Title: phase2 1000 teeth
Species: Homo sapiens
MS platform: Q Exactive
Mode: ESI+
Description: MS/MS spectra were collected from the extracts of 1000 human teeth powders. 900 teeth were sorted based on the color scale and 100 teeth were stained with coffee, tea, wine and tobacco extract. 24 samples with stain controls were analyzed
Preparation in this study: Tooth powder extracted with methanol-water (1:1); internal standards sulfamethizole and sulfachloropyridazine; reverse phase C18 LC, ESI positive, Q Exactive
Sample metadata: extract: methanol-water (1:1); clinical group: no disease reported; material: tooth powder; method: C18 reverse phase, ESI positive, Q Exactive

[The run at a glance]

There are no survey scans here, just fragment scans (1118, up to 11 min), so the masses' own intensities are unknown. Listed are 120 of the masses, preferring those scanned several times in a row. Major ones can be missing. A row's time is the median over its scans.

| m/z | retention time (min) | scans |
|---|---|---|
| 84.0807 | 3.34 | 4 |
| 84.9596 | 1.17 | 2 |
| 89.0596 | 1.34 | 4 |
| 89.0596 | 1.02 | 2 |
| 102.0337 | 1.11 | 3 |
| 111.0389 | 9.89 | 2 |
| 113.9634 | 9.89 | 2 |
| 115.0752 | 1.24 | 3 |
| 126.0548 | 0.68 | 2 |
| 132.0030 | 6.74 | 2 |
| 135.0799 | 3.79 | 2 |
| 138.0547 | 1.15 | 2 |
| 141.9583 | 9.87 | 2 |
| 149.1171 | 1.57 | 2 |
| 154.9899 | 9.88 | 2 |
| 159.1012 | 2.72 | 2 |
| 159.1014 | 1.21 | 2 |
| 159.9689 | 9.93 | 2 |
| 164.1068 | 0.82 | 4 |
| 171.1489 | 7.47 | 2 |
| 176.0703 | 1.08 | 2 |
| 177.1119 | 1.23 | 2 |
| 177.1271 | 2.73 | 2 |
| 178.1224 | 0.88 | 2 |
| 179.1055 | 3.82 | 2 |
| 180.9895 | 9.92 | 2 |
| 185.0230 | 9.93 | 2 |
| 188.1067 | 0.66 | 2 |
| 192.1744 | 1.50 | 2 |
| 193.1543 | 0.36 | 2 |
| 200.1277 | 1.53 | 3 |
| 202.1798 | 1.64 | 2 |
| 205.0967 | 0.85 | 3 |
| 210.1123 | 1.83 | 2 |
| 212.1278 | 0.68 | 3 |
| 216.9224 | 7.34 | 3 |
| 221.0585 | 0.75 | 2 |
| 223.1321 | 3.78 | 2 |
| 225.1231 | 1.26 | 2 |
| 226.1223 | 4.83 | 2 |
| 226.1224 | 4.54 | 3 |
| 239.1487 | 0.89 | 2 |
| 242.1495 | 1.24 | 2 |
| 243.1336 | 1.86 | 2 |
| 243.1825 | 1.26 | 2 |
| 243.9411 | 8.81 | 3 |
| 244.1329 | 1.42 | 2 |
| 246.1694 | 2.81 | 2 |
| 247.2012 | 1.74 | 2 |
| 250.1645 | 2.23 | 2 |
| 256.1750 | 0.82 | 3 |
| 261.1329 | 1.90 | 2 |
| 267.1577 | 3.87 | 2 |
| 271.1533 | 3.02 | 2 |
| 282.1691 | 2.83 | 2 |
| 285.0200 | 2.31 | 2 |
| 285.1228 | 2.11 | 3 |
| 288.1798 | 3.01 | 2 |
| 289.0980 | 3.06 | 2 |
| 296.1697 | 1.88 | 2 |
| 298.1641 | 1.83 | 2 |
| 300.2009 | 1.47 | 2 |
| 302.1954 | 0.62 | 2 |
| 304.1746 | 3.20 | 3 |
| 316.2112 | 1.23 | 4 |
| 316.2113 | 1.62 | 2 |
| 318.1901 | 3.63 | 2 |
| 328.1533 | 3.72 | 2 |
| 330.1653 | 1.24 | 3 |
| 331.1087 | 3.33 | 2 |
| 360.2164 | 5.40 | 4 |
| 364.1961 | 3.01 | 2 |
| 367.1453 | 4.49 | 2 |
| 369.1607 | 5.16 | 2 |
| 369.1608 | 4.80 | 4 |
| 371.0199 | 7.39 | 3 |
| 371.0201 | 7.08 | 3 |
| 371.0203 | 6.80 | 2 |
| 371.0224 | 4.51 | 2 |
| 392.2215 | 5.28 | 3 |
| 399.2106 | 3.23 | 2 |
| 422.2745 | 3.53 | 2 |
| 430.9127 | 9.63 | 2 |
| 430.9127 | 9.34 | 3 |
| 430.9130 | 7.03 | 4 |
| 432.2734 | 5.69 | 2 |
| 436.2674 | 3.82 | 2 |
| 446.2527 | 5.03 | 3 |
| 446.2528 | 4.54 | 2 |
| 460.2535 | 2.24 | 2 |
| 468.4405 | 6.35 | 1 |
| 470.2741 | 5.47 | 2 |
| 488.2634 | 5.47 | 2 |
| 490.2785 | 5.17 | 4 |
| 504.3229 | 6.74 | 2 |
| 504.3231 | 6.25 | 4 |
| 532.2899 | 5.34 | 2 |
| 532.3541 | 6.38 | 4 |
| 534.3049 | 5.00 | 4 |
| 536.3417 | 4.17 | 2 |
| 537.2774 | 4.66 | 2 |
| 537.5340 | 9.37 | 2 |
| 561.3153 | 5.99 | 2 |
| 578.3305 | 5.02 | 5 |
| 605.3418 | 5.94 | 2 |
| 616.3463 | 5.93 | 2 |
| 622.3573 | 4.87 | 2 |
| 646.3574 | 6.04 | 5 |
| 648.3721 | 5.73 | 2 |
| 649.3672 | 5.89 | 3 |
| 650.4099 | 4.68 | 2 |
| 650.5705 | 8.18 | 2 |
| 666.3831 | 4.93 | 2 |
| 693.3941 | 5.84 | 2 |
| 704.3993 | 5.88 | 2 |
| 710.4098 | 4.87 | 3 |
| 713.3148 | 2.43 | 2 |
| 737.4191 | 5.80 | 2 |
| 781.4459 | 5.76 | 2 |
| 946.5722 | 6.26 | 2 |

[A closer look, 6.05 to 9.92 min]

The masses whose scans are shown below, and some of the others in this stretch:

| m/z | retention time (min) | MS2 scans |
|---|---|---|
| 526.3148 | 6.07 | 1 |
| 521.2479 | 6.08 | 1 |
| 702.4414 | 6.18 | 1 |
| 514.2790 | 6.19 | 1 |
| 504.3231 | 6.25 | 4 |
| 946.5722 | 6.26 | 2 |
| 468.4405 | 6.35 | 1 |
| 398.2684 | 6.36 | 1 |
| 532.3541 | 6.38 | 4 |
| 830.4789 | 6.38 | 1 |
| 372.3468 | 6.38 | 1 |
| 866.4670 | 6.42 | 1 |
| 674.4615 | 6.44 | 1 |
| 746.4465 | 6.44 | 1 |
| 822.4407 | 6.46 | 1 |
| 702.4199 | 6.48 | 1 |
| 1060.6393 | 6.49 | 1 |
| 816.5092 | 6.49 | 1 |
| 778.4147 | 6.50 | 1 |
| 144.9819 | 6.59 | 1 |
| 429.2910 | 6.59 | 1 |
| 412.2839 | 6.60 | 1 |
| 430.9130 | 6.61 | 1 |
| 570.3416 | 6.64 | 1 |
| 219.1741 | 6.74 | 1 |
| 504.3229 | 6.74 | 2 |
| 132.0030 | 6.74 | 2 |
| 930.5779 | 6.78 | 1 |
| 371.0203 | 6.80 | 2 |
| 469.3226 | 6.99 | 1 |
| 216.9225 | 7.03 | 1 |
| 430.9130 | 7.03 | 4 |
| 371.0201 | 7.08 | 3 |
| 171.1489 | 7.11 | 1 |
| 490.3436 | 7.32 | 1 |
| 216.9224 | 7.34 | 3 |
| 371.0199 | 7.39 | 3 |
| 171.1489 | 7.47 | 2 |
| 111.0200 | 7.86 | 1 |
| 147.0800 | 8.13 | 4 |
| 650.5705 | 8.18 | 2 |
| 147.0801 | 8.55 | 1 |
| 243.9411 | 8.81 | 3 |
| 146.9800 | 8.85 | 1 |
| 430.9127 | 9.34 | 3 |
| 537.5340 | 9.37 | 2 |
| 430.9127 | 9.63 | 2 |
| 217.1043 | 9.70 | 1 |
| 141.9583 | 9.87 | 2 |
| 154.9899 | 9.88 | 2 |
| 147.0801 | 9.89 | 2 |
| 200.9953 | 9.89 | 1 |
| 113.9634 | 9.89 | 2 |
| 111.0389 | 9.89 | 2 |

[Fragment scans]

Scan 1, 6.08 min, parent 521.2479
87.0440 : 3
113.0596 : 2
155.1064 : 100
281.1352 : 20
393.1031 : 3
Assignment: Tentative composition C26H37N2O9+.
Chance of each structure for C26H36N2O9 [M+H]+:
Antimycin A3, CCCCC1C(=O)OC(C)C(NC(=O)c2cccc(NC=O)c2O)C(=O)OC(C)C1OC(=O)CC(C)C (0.34)
something else (0.66)

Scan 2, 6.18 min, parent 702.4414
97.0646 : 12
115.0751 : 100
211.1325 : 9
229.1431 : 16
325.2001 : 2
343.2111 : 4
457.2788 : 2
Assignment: Tentative composition C36H64NO12+. Another ion of the same compound would help confirm this.

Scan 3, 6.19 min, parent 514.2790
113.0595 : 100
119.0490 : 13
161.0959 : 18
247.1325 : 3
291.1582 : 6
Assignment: Peaks explained: 161.0959 C11H13O+, 119.0490 C8H7O+, 113.0595 C6H9O2+. Ion formula C29H40NO7+; adduct and structure open.

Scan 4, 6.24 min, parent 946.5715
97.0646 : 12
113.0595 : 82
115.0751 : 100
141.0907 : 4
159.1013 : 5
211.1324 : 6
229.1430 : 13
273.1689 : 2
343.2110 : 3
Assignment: Low-mass fragments fit 115.0751 C6H11O2+, 113.0595 C6H9O2+, 97.0646 C6H9O+. Formula: undetermined. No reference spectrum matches.

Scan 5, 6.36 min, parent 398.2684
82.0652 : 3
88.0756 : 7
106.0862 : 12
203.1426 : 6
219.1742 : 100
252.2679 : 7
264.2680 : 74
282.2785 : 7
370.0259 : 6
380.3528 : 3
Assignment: Assigned product ions: 219.1742 C15H23O+, 106.0862 C4H12NO2+, 88.0756 C4H10NO+. Tentative composition C25H36NO3+.
Chance of each structure for C25H35NO3 [M+H]+:
CC(C)(C)c1cc(CCCOC(=O)CNc2ccccc2)cc(C(C)(C)C)c1O (0.17)
something else (0.83)

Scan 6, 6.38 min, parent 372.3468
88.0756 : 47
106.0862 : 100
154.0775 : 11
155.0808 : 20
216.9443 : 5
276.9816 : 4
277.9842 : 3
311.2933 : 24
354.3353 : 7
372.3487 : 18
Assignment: Fragments: 106.0862 C4H12NO2+, 88.0756 C4H10NO+. Likely N,N-bis(2-hydroxyethyl)octadecanamide, CCCCCCCCCCCCCCCCCC(=O)N(CCO)CCO or a close isomer (C22H45NO3, [M+H]+).

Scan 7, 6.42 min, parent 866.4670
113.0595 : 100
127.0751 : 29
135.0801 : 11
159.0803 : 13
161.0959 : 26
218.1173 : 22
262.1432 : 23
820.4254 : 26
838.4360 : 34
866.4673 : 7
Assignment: Precursor loses C2H4 to 838.4360, C2H6O to 820.4254. Low-mass fragments fit 135.0801 C9H11O+, 127.0751 C7H11O2+, 113.0595 C6H9O2+. Formula: undetermined. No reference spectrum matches.

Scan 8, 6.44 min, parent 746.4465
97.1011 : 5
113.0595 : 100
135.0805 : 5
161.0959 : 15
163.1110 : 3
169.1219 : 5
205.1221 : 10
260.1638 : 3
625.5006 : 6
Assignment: Tentative formulas, best first: C41H64NO11+ 0.73. If C41H64NO11+: assigned ions: 161.0959 C11H13O+, 113.0595 C6H9O2+. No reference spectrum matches.

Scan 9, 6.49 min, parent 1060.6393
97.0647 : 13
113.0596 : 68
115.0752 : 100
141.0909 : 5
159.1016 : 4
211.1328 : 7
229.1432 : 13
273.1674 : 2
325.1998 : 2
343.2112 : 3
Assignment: Low-mass fragments fit 115.0752 C6H11O2+, 113.0596 C6H9O2+, 97.0647 C6H9O+. Formula: undetermined. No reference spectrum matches.

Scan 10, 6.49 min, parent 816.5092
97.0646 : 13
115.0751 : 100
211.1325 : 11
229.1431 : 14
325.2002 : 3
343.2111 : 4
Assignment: Peaks explained: 229.1431 C12H21O4+, 115.0751 C6H11O2+. Ion C42H74NO14+, likely [M+NH4]+ of C42H70O14; structure open.

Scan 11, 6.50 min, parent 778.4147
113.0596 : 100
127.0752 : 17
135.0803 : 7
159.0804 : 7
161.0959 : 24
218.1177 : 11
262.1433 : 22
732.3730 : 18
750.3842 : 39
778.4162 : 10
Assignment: Precursor loses C2H4 to 750.3842, C2H6O to 732.3730. Low-mass fragments fit 135.0803 C9H11O+, 127.0752 C7H11O2+, 113.0596 C6H9O2+. Formula: undetermined. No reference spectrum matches.

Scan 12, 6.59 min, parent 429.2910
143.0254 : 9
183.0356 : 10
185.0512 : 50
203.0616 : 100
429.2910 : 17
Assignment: Tentative formulas, best first: C27H42O2P+ 0.29. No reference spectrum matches.

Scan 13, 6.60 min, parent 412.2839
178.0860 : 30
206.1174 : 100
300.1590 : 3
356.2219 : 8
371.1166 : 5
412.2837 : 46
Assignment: Ion C26H38NO3+, likely [M+H]+ of C26H37NO3; structure open. Class: Benzene and substituted derivatives.

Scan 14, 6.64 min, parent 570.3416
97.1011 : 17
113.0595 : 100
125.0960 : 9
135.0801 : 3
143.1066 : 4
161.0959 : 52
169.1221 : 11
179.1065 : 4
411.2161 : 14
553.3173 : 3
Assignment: Assigned product ions: 411.2161 C25H31O5+, 161.0959 C11H13O+, 113.0595 C6H9O2+, 97.1011 C7H13+. Tentative composition C33H48NO7+.

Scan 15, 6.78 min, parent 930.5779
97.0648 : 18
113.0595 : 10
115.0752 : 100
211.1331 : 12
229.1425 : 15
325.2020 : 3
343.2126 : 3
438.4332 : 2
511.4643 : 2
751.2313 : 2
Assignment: Low-mass fragments fit 115.0752 C6H11O2+, 113.0595 C6H9O2+, 97.0648 C6H9O+. Formula: undetermined. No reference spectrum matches.

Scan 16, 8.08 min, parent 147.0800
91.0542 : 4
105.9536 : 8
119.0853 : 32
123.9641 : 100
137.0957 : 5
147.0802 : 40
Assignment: Precursor loses CO to 119.0853. Tentative composition C10H11O+. Much of the strong signal is not assigned to this ion.

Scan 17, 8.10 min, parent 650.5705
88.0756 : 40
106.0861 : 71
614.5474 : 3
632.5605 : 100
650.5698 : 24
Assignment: Assigned product ions: 632.5605 C40H74NO4+, 106.0861 C4H12NO2+. Ion C40H76NO5+, likely [M+H]+ of C40H75NO5; structure open.

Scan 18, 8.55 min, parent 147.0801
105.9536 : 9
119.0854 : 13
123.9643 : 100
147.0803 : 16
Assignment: Precursor loses CO to 119.0854. Tentative composition C10H11O+. Much of the strong signal is not assigned to this ion.

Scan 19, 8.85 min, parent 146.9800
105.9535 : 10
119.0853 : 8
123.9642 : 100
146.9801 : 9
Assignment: Likely inorganic or metal-containing ion.

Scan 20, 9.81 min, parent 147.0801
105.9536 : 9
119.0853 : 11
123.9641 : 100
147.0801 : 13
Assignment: Precursor loses CO to 119.0853. Tentative composition C10H11O+. Much of the strong signal is not assigned to this ion.

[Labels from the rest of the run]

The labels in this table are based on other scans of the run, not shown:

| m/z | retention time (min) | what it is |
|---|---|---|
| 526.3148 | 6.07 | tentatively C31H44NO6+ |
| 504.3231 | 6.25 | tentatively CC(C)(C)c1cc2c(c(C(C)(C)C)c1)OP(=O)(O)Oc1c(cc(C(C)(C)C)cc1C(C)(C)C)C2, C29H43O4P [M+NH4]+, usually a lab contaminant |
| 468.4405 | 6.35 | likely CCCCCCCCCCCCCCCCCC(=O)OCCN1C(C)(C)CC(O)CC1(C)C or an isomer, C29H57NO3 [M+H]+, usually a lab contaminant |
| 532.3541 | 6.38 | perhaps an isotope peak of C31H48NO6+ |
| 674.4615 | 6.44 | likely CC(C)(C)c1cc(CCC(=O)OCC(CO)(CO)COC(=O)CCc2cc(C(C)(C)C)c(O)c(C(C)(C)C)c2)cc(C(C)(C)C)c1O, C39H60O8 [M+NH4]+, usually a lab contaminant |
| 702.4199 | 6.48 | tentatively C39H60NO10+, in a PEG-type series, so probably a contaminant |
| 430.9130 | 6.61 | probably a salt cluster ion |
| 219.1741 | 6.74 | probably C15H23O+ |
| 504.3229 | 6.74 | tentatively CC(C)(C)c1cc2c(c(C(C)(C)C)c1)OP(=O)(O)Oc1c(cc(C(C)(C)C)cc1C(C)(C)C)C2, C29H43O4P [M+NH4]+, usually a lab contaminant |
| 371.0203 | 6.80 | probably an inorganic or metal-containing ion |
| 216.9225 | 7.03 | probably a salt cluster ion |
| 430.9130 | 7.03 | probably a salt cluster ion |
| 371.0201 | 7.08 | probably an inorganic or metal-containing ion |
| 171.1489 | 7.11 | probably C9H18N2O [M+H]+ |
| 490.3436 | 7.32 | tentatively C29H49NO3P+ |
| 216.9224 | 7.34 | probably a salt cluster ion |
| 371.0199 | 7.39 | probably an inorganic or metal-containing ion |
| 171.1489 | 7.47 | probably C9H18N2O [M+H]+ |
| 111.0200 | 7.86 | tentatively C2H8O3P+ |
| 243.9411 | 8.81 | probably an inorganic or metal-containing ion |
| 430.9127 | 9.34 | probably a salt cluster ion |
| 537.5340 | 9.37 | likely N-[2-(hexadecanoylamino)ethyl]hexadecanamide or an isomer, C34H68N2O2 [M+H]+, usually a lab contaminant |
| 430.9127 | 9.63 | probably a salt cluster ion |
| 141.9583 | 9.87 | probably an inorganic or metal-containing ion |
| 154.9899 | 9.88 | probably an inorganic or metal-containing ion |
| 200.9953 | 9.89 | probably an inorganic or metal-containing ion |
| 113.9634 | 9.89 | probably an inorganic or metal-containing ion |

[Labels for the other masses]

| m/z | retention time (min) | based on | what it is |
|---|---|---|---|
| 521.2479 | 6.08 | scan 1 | tentatively C26H37N2O9+ |
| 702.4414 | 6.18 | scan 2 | tentatively C36H64NO12+ |
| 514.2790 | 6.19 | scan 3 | C29H40NO7+ |
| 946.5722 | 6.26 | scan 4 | unknown |
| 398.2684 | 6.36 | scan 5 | tentatively C25H36NO3+ |
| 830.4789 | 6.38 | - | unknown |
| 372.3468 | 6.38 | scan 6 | likely N,N-bis(2-hydroxyethyl)octadecanamide or an isomer, C22H45NO3 [M+H]+, usually a lab contaminant |
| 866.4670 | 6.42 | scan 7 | unknown |
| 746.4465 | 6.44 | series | likely a PEG-type polymer or detergent, in a series 44.026 Da apart in neutral mass |
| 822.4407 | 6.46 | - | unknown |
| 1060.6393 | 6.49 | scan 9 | unknown |
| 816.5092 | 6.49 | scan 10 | probably C42H70O14 [M+NH4]+ |
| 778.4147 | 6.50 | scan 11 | unknown |
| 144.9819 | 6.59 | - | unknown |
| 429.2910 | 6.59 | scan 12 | unknown |
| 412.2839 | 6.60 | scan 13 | probably C26H37NO3 [M+H]+ |
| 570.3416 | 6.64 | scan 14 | tentatively C33H48NO7+, in a PEG-type series, so probably a contaminant |
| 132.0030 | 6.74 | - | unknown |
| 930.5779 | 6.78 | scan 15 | unknown |
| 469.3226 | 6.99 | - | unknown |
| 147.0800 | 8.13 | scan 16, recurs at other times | tentatively C10H11O+ (the spectrum may be mixed) (perhaps background, or a peak's tail) |
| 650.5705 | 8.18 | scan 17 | probably C40H75NO5 [M+H]+ |
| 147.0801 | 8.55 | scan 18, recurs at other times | tentatively C10H11O+ (the spectrum may be mixed) (perhaps background, or a peak's tail) |
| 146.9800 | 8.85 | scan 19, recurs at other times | probably an inorganic or metal-containing ion (perhaps background, or a peak's tail) |
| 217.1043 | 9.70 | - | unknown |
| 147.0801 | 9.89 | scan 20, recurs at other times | tentatively C10H11O+ (the spectrum may be mixed) (perhaps background, or a peak's tail) |
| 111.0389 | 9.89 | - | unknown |